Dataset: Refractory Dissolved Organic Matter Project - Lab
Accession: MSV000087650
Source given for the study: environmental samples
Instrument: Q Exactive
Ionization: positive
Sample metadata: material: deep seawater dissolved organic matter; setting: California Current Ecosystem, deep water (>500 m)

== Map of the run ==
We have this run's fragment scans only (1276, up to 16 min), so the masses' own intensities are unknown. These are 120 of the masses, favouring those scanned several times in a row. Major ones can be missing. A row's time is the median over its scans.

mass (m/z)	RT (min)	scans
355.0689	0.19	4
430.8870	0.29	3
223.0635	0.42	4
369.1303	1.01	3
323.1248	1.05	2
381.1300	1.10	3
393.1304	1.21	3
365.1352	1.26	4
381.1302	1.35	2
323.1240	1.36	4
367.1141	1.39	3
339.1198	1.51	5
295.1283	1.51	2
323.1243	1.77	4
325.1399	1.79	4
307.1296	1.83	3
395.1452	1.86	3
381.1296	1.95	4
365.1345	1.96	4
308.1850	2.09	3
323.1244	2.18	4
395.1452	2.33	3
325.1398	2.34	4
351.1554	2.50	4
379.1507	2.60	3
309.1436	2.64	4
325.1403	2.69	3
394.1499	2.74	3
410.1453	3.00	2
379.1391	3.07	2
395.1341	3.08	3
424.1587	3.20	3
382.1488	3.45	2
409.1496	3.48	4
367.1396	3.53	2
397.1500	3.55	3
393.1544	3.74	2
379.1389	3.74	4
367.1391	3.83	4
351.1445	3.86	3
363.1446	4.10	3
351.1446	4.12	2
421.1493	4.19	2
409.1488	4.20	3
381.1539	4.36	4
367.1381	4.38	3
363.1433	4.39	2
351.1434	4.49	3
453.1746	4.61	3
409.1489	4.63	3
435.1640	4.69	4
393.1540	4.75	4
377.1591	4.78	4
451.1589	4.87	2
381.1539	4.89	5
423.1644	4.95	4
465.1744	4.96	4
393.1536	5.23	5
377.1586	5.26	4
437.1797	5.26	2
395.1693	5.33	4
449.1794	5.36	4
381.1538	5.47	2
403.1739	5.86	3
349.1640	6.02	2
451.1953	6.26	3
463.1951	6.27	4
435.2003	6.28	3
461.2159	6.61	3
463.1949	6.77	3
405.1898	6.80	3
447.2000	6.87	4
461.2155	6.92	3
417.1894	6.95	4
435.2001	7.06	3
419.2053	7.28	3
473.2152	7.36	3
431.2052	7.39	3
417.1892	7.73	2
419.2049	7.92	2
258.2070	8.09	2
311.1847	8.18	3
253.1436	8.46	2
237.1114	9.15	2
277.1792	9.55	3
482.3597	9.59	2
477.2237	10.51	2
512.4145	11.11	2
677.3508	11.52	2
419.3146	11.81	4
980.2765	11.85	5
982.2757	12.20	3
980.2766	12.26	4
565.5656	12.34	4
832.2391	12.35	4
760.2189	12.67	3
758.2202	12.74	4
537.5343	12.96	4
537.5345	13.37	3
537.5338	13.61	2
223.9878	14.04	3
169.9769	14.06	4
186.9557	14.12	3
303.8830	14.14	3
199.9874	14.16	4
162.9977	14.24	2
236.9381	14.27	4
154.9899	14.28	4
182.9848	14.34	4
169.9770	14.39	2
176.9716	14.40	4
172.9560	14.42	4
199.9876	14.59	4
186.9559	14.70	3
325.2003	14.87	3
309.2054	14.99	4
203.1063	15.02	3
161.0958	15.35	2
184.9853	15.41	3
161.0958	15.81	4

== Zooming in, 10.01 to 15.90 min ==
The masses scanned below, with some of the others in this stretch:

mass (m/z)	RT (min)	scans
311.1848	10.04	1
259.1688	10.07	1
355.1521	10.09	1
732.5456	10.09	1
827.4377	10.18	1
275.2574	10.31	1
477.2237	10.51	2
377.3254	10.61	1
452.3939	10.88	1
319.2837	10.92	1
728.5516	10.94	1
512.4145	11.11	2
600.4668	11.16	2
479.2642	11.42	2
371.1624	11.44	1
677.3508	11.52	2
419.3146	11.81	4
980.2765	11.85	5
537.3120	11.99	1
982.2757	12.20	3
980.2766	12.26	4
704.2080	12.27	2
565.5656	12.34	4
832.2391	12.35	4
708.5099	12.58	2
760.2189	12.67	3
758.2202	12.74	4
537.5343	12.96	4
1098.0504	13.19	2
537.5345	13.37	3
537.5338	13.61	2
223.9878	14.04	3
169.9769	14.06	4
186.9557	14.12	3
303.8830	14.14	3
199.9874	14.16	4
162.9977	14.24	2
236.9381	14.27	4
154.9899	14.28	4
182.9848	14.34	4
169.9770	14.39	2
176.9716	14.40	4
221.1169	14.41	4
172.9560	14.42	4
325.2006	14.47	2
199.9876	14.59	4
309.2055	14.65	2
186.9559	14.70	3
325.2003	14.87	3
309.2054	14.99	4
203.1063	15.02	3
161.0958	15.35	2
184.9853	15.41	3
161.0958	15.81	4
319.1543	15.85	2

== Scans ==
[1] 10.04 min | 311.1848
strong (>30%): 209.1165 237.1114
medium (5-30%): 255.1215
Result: C17H27O5+; most likely C17H26O5 as [M+H]+. No structure assigned.
Peaks: 209.1165: C12H17O3+ | 237.1114: C13H17O4+ (loss of C4H10O) | 255.1215: C13H19O5+ (loss of C4H8)

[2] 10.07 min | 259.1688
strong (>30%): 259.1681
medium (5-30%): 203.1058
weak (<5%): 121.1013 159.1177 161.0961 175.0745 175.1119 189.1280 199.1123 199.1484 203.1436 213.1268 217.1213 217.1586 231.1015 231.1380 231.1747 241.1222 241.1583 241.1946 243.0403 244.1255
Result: C17H23O2+; most likely C17H22O2 as [M+H]+. No structure assigned.
Peaks: 121.1013: C9H13+ | 161.0961: C11H13O+ (loss of C6H10O) | 175.0745: C11H11O2+ (loss of C6H12) | 175.1119: C12H15O+ (loss of C5H8O) | 203.1058: C13H15O2+ (loss of C4H8) | 213.1268: C15H17O+ (loss of C2H6O) | 217.1213: C14H17O2+ (loss of C3H6) | 217.1586: C15H21O+ (loss of C2H2O) | 231.1380: C15H19O2+ (loss of C2H4) | 241.1583: C17H21O+ (loss of H2O) | 259.1681: C17H23O2+ (precursor)

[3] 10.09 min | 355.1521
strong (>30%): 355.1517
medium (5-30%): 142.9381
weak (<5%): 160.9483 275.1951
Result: Tentative composition C21H23O5+. May be an in-source fragment.

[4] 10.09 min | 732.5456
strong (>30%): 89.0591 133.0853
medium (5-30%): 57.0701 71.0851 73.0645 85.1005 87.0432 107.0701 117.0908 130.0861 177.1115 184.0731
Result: Tentatively CCCCCCCCCCCCOCCOCCOCCOCCOCCOCCOCCOCCOCCOCCOCCOCCO or a related isomer (C36H74O13, [M+NH4]+). Class: Organooxygen compounds.
Peaks: 57.0701: C4H9+ | 71.0851: C5H11+ | 73.0645: C4H9O+ | 85.1005: C6H13+ | 87.0432: C4H7O2+ | 89.0591: C4H9O2+ | 107.0701: C4H11O3+ | 117.0908: C6H13O2+ | 133.0853: C6H13O3+ | 177.1115: C8H17O4+

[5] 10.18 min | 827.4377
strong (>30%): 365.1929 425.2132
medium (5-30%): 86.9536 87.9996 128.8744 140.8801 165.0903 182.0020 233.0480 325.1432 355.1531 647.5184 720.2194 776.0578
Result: Tentative composition C40H68NaO16+.
Peaks: 165.0903: C10H13O2+ | 355.1531: C21H23O5+ | 365.1929: C18H30NaO6+ | 425.2132: C20H34NaO8+

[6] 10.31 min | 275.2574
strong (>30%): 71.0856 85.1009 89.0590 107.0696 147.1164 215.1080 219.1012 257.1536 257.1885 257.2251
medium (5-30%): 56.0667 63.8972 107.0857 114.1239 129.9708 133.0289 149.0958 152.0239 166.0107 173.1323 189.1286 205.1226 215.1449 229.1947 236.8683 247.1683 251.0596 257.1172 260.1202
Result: Tentative composition C16H35O3+.

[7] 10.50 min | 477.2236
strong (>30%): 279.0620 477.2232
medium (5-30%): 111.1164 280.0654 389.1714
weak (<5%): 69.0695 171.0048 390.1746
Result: Tentatively CC(C)C(=O)OCC(C)(C)C(OC(=O)c1ccccc1C(=O)OCc1ccccc1)C(C)C or a related isomer (C27H34O6, [M+Na]+). Class: Benzene and substituted derivatives.
Peaks: 69.0695: C5H9+ | 111.1164: C8H15+ | 279.0620: C15H12NaO4+ | 389.1714: C23H26NaO4+ (loss of C4H8O2) | 477.2232: C27H34NaO6+ (precursor)

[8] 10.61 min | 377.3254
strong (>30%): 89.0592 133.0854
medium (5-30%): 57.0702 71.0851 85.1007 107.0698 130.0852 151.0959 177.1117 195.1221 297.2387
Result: Tentatively 2-[2-[2-(2-tridecoxyethoxy)ethoxy]ethoxy]ethanol, CCCCCCCCCCCCCOCCOCCOCCOCCO or a related isomer (C21H44O5, [M+H]+).
Peaks: 57.0702: C4H9+ | 71.0851: C5H11+ | 85.1007: C6H13+ | 107.0698: C4H11O3+ | 151.0959: C6H15O4+ | 195.1221: C8H19O5+

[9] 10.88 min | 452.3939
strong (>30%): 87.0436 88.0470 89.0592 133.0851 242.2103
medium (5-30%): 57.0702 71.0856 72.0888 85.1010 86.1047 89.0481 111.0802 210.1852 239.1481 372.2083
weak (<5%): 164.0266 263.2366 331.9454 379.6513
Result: Tentative composition C24H54NO6+.
Peaks: 57.0702: C4H9+ | 71.0856: C5H11+ | 85.1010: C6H13+ | 87.0436: C4H7O2+ | 111.0802: C7H11O+ | 210.1852: C13H24NO+ | 239.1481: C10H23O6+ | 242.2103: C14H28NO2+

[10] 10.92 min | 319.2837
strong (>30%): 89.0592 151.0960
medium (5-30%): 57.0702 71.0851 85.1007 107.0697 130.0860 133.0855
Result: C18H39O4+; most likely C18H38O4 as [M+H]+. No structure assigned.
Peaks: 57.0702: C4H9+ | 71.0851: C5H11+ | 85.1007: C6H13+ | 107.0697: C4H11O3+ | 151.0960: C6H15O4+

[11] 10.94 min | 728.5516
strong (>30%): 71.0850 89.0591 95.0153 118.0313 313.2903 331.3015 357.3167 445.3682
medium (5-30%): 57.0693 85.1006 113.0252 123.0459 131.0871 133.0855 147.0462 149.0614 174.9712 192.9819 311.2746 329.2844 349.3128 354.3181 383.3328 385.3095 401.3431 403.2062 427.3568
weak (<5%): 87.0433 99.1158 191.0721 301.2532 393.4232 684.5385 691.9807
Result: Fragments with one fitting formula: 133.0855 C6H13O3+, 89.0591 C4H9O2+, 85.1006 C6H13+, 71.0850 C5H11+, 57.0693 C4H9+. Often a marker: 133.0855 (polyethylene glycol unit), 89.0591 (polyethylene glycol unit); isomers are possible.

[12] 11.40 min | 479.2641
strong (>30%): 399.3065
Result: Tentatively CCCCCCCCCCCCCOCCOCCOCCOCCOS(=O)(=O)O or a related isomer (C21H44O8S, [M+Na]+). A better scan would help confirm this.
Peaks: 399.3065: C21H44NaO5+ (loss of SO3)

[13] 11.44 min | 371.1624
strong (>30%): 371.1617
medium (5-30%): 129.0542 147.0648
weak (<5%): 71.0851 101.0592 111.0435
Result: Likely siloxane background ion. A better scan would help confirm this.

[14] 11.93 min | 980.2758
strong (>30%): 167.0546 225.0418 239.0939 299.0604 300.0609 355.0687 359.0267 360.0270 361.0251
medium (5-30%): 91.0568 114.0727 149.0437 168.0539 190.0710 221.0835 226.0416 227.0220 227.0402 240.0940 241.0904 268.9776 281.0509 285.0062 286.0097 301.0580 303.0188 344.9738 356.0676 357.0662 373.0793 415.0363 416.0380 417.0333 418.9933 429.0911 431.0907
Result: Likely siloxane background ion.

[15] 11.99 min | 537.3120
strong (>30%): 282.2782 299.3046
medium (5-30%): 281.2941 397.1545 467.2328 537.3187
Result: Tentative composition C33H46O4P+. A better scan would help confirm this. Much of the strong signal is not assigned to this ion.

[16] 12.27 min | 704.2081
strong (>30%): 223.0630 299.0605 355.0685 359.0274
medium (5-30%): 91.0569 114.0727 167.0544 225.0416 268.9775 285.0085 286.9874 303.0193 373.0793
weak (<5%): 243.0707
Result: Likely siloxane background ion.

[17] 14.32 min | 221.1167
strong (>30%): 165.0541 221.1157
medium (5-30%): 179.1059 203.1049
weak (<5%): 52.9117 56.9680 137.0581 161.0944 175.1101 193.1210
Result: Tentative composition C13H17O3+. This spectrum alone may not be enough to confirm it.
Peaks: 165.0541: C9H9O3+ (loss of C4H8) | 175.1101: C12H15O+ (loss of CH2O2) | 179.1059: C11H15O2+ (loss of C2H2O) | 193.1210: C12H17O2+ (loss of CO) | 203.1049: C13H15O2+ (loss of H2O) | 221.1157: C13H17O3+ (precursor)

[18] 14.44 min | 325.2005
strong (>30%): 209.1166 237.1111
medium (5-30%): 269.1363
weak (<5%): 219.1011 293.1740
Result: C18H29O5+; most likely C18H28O5 as [M+H]+. No structure assigned. A better scan would help confirm this.
Peaks: 209.1166: C12H17O3+ | 237.1111: C13H17O4+ (loss of C5H12O) | 269.1363: C14H21O5+ (loss of C4H8) | 293.1740: C17H25O4+ (loss of CH4O)

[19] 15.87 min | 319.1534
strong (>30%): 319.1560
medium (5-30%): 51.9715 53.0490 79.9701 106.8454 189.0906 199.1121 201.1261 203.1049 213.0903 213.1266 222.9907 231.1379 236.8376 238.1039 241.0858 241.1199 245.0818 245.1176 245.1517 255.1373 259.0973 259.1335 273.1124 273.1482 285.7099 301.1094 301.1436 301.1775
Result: Losses from the precursor: CH2O2 to 273.1482, C2H6O to 273.1124, CH2O2 + H2O to 255.1373, C2H2O3 to 245.1517.

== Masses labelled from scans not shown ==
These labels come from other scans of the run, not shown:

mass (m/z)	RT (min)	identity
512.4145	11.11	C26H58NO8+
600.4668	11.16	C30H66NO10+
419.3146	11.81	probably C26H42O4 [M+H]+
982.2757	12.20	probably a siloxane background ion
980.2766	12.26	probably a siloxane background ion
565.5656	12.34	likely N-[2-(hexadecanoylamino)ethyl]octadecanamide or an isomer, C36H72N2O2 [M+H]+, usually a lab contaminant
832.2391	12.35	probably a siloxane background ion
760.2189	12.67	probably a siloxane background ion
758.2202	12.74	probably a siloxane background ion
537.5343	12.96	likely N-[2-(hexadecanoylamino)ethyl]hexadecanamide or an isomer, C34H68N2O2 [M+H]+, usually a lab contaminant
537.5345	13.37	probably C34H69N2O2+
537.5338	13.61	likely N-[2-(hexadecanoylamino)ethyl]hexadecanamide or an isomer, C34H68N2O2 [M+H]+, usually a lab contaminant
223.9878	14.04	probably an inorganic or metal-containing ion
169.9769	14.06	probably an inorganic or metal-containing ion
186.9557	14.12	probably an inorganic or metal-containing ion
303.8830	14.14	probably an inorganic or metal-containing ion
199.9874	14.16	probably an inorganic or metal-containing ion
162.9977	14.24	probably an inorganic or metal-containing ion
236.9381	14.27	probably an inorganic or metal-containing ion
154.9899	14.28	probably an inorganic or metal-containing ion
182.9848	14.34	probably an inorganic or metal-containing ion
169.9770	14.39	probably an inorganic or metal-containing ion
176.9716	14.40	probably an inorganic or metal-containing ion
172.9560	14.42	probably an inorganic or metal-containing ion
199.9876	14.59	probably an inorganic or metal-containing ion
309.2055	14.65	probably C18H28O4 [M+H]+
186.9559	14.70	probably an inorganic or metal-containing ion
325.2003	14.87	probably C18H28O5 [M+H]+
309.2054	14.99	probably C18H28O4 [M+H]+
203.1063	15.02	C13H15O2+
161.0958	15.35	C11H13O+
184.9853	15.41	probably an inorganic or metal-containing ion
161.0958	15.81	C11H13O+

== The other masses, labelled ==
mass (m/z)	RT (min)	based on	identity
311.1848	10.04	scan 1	probably C17H26O5 [M+H]+
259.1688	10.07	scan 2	probably C17H22O2 [M+H]+
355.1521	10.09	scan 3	tentatively C21H23O5+
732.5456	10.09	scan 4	tentatively CCCCCCCCCCCCOCCOCCOCCOCCOCCOCCOCCOCCOCCOCCOCCOCCO or an isomer, C36H74O13 [M+NH4]+, usually a lab contaminant
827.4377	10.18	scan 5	tentatively C40H68NaO16+
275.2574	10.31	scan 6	tentatively C16H35O3+
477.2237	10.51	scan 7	tentatively CC(C)C(=O)OCC(C)(C)C(OC(=O)c1ccccc1C(=O)OCc1ccccc1)C(C)C or an isomer, C27H34O6 [M+Na]+, usually a lab contaminant
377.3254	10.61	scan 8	tentatively 2-[2-[2-(2-tridecoxyethoxy)ethoxy]ethoxy]ethanol or an isomer, C21H44O5 [M+H]+, usually a lab contaminant
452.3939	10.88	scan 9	tentatively C24H54NO6+
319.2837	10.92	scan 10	probably C18H38O4 [M+H]+
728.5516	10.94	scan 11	not assigned
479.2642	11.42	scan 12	tentatively CCCCCCCCCCCCCOCCOCCOCCOCCOS(=O)(=O)O or an isomer, C21H44O8S [M+Na]+, usually a lab contaminant
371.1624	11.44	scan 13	probably a siloxane background ion
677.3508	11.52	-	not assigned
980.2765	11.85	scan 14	probably a siloxane background ion
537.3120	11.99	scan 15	tentatively C33H46O4P+ (the spectrum may be mixed)
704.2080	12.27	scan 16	probably a siloxane background ion
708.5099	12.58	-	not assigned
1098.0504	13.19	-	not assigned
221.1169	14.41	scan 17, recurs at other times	tentatively C13H17O3+ (perhaps background, or a peak's tail)
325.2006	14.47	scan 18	probably C18H28O5 [M+H]+
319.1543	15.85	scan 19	not assigned